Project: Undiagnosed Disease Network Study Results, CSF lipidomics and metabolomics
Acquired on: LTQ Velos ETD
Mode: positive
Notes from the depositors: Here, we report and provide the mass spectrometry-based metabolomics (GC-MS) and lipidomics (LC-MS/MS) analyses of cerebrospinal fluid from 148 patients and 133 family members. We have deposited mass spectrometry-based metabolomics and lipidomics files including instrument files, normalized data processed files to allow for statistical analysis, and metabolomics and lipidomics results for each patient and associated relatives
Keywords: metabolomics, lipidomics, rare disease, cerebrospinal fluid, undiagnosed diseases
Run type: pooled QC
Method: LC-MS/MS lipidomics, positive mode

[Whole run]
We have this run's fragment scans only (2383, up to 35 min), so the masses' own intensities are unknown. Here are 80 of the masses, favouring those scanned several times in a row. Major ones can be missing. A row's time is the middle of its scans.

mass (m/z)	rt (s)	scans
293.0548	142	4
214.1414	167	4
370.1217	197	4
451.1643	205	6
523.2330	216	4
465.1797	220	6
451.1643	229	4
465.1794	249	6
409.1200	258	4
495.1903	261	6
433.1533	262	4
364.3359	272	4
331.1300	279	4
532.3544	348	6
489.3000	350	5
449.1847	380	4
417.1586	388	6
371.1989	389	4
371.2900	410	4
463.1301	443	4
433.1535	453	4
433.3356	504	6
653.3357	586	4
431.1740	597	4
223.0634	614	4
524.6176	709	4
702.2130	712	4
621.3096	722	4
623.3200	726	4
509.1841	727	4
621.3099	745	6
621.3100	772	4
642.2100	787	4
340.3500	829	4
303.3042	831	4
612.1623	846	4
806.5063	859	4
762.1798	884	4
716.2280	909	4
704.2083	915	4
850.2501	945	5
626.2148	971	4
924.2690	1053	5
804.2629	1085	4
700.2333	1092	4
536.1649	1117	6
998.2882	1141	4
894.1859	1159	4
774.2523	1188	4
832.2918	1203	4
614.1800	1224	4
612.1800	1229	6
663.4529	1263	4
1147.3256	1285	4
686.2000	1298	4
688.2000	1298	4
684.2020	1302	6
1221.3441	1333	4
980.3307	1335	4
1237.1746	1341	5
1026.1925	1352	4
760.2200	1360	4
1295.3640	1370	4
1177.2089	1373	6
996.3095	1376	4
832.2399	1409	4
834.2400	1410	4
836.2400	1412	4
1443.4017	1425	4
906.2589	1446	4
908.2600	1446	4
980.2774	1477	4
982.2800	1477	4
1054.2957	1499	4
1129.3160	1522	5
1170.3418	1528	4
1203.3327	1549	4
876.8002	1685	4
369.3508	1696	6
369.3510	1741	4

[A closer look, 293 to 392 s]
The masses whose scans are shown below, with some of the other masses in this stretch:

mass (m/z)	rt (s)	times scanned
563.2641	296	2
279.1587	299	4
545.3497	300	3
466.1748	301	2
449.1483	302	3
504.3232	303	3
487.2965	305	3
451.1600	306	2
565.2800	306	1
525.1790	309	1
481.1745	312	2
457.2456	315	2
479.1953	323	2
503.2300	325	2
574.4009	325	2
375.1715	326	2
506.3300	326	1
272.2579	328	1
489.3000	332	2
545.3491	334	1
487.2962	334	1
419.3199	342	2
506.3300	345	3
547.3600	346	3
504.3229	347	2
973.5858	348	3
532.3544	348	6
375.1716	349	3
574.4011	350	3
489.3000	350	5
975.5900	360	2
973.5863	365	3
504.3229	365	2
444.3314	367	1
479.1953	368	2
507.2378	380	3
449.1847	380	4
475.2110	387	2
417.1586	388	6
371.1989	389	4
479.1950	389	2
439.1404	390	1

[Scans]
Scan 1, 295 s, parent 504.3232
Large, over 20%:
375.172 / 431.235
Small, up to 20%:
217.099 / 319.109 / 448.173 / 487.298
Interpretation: Tentatively CC(C)(C)c1cc2c(c(C(C)(C)C)c1)OP(=O)(O)Oc1c(cc(C(C)(C)C)cc1C(C)(C)C)C2 (C29H43O4P, [M+NH4]+).
Peak assignments: 487.298 C29H44O4P+ (NH3 lost) | 431.235 C25H36O4P+ (C4H11N lost) | 375.172 C21H28O4P+ (C8H19N lost) | 319.109 C17H20O4P+ (C12H27N lost) | 217.099 C10H18O3P+
Possible structures for C29H43O4P [M+NH4]+ (probability): CC(C)(C)c1cc2c(c(C(C)(C)C)c1)OP(=O)(O)Oc1c(cc(C(C)(C)C)cc1C(C)(C)C)C2: 0.61 | none of these: 0.39

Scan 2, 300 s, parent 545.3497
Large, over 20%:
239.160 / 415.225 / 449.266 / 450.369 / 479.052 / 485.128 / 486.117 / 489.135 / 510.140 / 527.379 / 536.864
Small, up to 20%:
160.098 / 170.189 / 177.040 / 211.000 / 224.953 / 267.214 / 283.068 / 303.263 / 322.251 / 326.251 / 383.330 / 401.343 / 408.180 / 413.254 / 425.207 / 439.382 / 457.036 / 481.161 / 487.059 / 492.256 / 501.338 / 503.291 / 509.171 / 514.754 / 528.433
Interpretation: Tentative composition C31H50N2O4P+. This ion alone may not settle the call. Some main peaks are unassigned, so the spectrum may be mixed.

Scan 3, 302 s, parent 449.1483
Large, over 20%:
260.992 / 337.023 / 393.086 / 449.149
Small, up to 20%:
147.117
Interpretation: Ranked ion formulas (unconfirmed): C21H26N2O7P+, score 0.14. Losses from the precursor: C4H8 to 393.086.

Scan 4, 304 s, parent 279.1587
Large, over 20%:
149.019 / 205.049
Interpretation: Ion formula C16H23O4+; adduct and structure open. A better scan would help confirm this. Some main peaks are unassigned, so the spectrum may be mixed.

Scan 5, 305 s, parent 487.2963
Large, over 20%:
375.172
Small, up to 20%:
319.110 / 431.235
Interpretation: Tentatively CC(C)(C)c1cc2c(c(C(C)(C)C)c1)OP(=O)(O)Oc1c(cc(C(C)(C)C)cc1C(C)(C)C)C2 (C29H43O4P, [M+H]+). Class: Organic phosphoric acids and derivatives.
Peak assignments: 431.235 C25H36O4P+ (C4H8 lost) | 375.172 C21H28O4P+ (C8H16 lost) | 319.110 C17H20O4P+ (C12H24 lost)
Possible structures for C29H43O4P [M+H]+ (probability): CC(C)(C)c1cc2c(c(C(C)(C)C)c1)OP(=O)(O)Oc1c(cc(C(C)(C)C)cc1C(C)(C)C)C2: 0.54 | CC(C)(C)c1ccc2c(C(C)(C)C)c1Cc1c(C(C)(C)C)ccc(c1C(C)(C)C)OP(=O)(O)O2: 0.04 | COP1(=O)Oc2c(cc(C(C)(C)C)cc2C(C)(C)C)-c2cc(C(C)(C)C)cc(C(C)(C)C)c2O1: 0.04 | CC(C)(C)c1cc2c(c(C(C)(C)C)c1)Cc1c(cc(C(C)(C)C)cc1C(C)(C)C)OP(=O)(O)O2: 0.04 | none of these: 0.34

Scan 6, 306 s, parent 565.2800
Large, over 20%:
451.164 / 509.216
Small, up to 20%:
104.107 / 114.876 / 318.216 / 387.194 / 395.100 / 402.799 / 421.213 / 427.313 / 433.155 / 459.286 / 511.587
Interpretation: Losses from the precursor: C4H8 to 509.216. By mass alone: 104.107 C5H14NO+.

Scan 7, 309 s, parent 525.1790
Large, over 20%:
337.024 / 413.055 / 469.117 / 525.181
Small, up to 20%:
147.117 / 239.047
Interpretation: Tentative composition C25H35O8P2+.
Peak assignments: 525.181 C25H35O8P2+ precursor | 469.117 C21H27O8P2+ (C4H8 lost) | 413.055 C17H19O8P2+ (C8H16 lost) | 337.024 C11H15O8P2+ (C14H20 lost) | 147.117 C11H15+
Possible structures for C25H34O8P2 [M+H]+ (probability): CC(C)(C)c1ccc(OP2(=O)OCC3(COP(=O)(Oc4ccccc4)OC3)CO2)c(C(C)(C)C)c1 (in silico): 0.13 | none of these: 0.87

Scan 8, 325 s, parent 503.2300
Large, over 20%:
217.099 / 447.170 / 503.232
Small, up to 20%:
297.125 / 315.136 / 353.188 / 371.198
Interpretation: Tentative composition C25H35N4O5S+. A better scan would help confirm this.
Peak assignments: 503.232 C25H35N4O5S+ precursor | 447.170 C21H27N4O5S+ (C4H8 lost) | 217.099 C12H13N2O2+

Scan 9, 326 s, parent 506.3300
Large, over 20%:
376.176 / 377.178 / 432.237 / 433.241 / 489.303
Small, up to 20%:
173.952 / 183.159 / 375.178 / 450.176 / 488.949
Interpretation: Losses from the precursor: NH3 to 489.303.

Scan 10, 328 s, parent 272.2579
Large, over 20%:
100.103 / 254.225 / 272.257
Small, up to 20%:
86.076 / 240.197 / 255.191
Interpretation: Tentative composition C16H34NO2+.

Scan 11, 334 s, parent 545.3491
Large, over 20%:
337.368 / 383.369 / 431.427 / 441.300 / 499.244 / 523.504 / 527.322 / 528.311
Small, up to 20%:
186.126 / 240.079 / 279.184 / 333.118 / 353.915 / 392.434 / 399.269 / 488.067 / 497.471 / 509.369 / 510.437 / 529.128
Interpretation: Tentative composition C31H50N2O4P+. This ion alone may not settle the call. Some main peaks are unassigned, so the spectrum may be mixed.

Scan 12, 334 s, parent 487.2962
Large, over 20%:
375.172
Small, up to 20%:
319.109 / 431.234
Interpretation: Tentatively CC(C)(C)c1cc2c(c(C(C)(C)C)c1)OP(=O)(O)Oc1c(cc(C(C)(C)C)cc1C(C)(C)C)C2 (C29H43O4P, [M+H]+). Class: Organic phosphoric acids and derivatives.
Peak assignments: 431.234 C25H36O4P+ (C4H8 lost) | 375.172 C21H28O4P+ (C8H16 lost) | 319.109 C17H20O4P+ (C12H24 lost)
Possible structures for C29H43O4P [M+H]+ (probability): CC(C)(C)c1cc2c(c(C(C)(C)C)c1)OP(=O)(O)Oc1c(cc(C(C)(C)C)cc1C(C)(C)C)C2: 0.54 | CC(C)(C)c1ccc2c(C(C)(C)C)c1Cc1c(C(C)(C)C)ccc(c1C(C)(C)C)OP(=O)(O)O2: 0.04 | COP1(=O)Oc2c(cc(C(C)(C)C)cc2C(C)(C)C)-c2cc(C(C)(C)C)cc(C(C)(C)C)c2O1: 0.04 | CC(C)(C)c1cc2c(c(C(C)(C)C)c1)Cc1c(cc(C(C)(C)C)cc1C(C)(C)C)OP(=O)(O)O2: 0.04 | none of these: 0.34

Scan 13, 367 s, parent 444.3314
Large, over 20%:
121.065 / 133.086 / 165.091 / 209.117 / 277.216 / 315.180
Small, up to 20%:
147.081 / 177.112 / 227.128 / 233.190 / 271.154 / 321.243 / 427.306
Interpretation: Likely CC(C)(C)CC(C)(C)c1ccc(OCCOCCOCCOCCOCCO)cc1 (C24H42O6, [M+NH4]+). Class: Benzene and substituted derivatives.
Peak assignments: 427.306 C24H43O6+ (NH3 lost) | 315.180 C16H27O6+ (C8H19N lost) | 271.154 C14H23O5+ (C10H23NO lost) | 233.190 C16H25O+ | 227.128 C12H19O4+ | 209.117 C12H17O3+ | 165.091 C10H13O2+ | 147.081 C10H11O+ | 121.065 C8H9O+
Possible structures for C24H42O6 [M+NH4]+ (probability): CC(C)(C)CC(C)(C)c1ccc(OCCOCCOCCOCCOCCO)cc1: 0.71 | CCCCCC(C)(C)c1ccc(OCCOCCOCCOCCOCCO)cc1: 0.04 | none of these: 0.25

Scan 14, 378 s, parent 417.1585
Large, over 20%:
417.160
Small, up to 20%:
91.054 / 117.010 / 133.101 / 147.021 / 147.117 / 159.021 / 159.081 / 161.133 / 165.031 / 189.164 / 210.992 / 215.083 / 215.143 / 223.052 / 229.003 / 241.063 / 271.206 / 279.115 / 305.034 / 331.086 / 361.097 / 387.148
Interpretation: Tentatively CC(C)(C)c1ccc(OP2OCC3(COP(O)OC3)CO2)c(C(C)(C)C)c1 (C19H30O6P2, [M+H]+).
Peak assignments: 417.160 C19H31O6P2+ precursor | 387.148 C18H29O5P2+ (CH2O lost) | 361.097 C15H23O6P2+ (C4H8 lost) | 331.086 C14H21O5P2+ (C5H10O lost) | 305.034 C11H15O6P2+ (C8H16 lost) | 229.003 C5H11O6P2+ (C14H20 lost) | 223.052 C11H12O3P+ (C8H19O3P lost) | 215.143 C15H19O+ | 215.083 C10H16O3P+ | 210.992 C5H9O5P2+ | 189.164 C14H21+ | 161.133 C12H17+ | 159.081 C11H11O+ | 159.021 C6H8O3P+ | 147.117 C11H15+ | 147.021 C5H8O3P+
Possible structures for C19H30O6P2 [M+H]+ (probability): CC(C)(C)c1ccc(OP2OCC3(COP(O)OC3)CO2)c(C(C)(C)C)c1: 0.58 | none of these: 0.42

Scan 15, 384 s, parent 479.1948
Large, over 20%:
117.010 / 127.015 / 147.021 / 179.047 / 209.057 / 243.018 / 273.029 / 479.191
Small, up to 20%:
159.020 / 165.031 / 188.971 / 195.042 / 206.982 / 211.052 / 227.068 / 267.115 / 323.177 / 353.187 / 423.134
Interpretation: C21H37O8P2+; most likely C21H36O8P2 as [M+H]+. No structure assigned.
Peak assignments: 479.191 C21H37O8P2+ precursor | 423.134 C17H29O8P2+ (C4H8 lost) | 353.187 C19H30O4P+ (C2H7O4P lost) | 323.177 C18H28O3P+ (C3H9O5P lost) | 273.029 C7H15O7P2+ | 243.018 C6H13O6P2+ | 211.052 C10H12O3P+ | 209.057 C7H14O5P+ | 206.982 C2H9O7P2+ | 195.042 C6H12O5P+ | 179.047 C6H12O4P+ | 165.031 C5H10O4P+ | 159.020 C6H8O3P+ | 147.021 C5H8O3P+ | 127.015 C2H8O4P+
Possible structures for C21H36O8P2 [M+H]+ (probability): COP(=O)(OC)OCC1(CO)COP(Oc2ccc(C(C)(C)C)cc2C(C)(C)C)OC1 (in silico): 0.13 | none of these: 0.87

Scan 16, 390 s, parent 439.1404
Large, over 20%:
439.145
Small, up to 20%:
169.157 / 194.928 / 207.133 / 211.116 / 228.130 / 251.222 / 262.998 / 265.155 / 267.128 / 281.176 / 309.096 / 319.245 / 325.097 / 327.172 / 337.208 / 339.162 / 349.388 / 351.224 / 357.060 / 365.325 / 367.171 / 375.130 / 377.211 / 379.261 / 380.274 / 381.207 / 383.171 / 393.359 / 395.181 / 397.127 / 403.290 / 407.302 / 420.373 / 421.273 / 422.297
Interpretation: Comes out with scan 14, and together they fit one molecule, C19H30O6P2, as [M+H]+ there and [M+Na]+ here. The ion is then C19H30NaO6P2+.

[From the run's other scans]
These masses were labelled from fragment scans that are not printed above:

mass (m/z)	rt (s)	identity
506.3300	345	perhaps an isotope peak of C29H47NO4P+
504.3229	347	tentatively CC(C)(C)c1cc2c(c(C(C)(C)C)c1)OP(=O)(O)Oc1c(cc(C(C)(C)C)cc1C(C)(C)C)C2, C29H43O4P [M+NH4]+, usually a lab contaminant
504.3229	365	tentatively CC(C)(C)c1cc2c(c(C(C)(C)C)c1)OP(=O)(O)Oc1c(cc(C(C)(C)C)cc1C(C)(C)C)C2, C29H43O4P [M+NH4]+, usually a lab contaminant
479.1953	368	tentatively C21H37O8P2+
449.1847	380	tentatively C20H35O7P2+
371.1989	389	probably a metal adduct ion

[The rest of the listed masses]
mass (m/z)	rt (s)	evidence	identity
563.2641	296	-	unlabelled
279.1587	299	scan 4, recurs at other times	probably C16H23O4+ (the spectrum may be mixed) (perhaps background, or a peak's tail)
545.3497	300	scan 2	tentatively C31H50N2O4P+ (the spectrum may be mixed)
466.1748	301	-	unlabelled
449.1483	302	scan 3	unlabelled
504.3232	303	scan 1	tentatively CC(C)(C)c1cc2c(c(C(C)(C)C)c1)OP(=O)(O)Oc1c(cc(C(C)(C)C)cc1C(C)(C)C)C2, C29H43O4P [M+NH4]+, usually a lab contaminant
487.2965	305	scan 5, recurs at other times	tentatively CC(C)(C)c1cc2c(c(C(C)(C)C)c1)OP(=O)(O)Oc1c(cc(C(C)(C)C)cc1C(C)(C)C)C2, C29H43O4P [M+H]+, usually a lab contaminant (perhaps background, or a peak's tail)
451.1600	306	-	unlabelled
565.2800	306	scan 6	unlabelled
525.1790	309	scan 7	tentatively C25H35O8P2+
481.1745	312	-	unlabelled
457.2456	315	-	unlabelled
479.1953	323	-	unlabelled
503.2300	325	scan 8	tentatively C25H35N4O5S+
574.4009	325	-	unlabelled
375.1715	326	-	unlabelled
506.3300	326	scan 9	unlabelled
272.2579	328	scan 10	tentatively C16H34NO2+
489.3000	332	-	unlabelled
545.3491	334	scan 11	tentatively C31H50N2O4P+ (the spectrum may be mixed)
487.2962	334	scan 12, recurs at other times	tentatively CC(C)(C)c1cc2c(c(C(C)(C)C)c1)OP(=O)(O)Oc1c(cc(C(C)(C)C)cc1C(C)(C)C)C2, C29H43O4P [M+H]+, usually a lab contaminant (perhaps background, or a peak's tail)
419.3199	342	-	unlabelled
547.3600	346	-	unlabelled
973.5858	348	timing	probably [2M+H]+ of the molecule that gives 504.3229 (C29H43O4P), usually a lab contaminant
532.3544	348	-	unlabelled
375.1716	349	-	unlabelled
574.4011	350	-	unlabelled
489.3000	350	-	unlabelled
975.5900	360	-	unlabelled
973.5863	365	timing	probably [2M+H]+ of the molecule that gives 504.3229 (C29H43O4P), usually a lab contaminant
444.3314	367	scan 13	likely CC(C)(C)CC(C)(C)c1ccc(OCCOCCOCCOCCOCCO)cc1, C24H42O6 [M+NH4]+, usually a lab contaminant
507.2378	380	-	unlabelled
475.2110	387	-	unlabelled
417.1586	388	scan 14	tentatively CC(C)(C)c1ccc(OP2OCC3(COP(O)OC3)CO2)c(C(C)(C)C)c1, C19H30O6P2 [M+H]+, usually a lab contaminant
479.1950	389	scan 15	probably C21H36O8P2 [M+H]+
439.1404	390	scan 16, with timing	probably [M+Na]+ of the molecule that gives 417.1586 (C19H30O6P2), usually a lab contaminant

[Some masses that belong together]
- At 347 s, 2 masses probably come from one molecule, tentatively CC(C)(C)c1cc2c(c(C(C)(C)C)c1)OP(=O)(O)Oc1c(cc(C(C)(C)C)cc1C(C)(C)C)C2 (C29H43O4P), usually a lab contaminant: 504.3229 [M+NH4]+ and 973.5858 [2M+H]+.
- At 365 s, 2 masses probably come from one molecule, tentatively CC(C)(C)c1cc2c(c(C(C)(C)C)c1)OP(=O)(O)Oc1c(cc(C(C)(C)C)cc1C(C)(C)C)C2 (C29H43O4P), usually a lab contaminant: 504.3229 [M+NH4]+ and 973.5863 [2M+H]+.
- At 388 s, 2 masses probably come from one molecule, tentatively CC(C)(C)c1ccc(OP2OCC3(COP(O)OC3)CO2)c(C(C)(C)C)c1 (C19H30O6P2), usually a lab contaminant: 417.1586 [M+H]+ and 439.1404 [M+Na]+.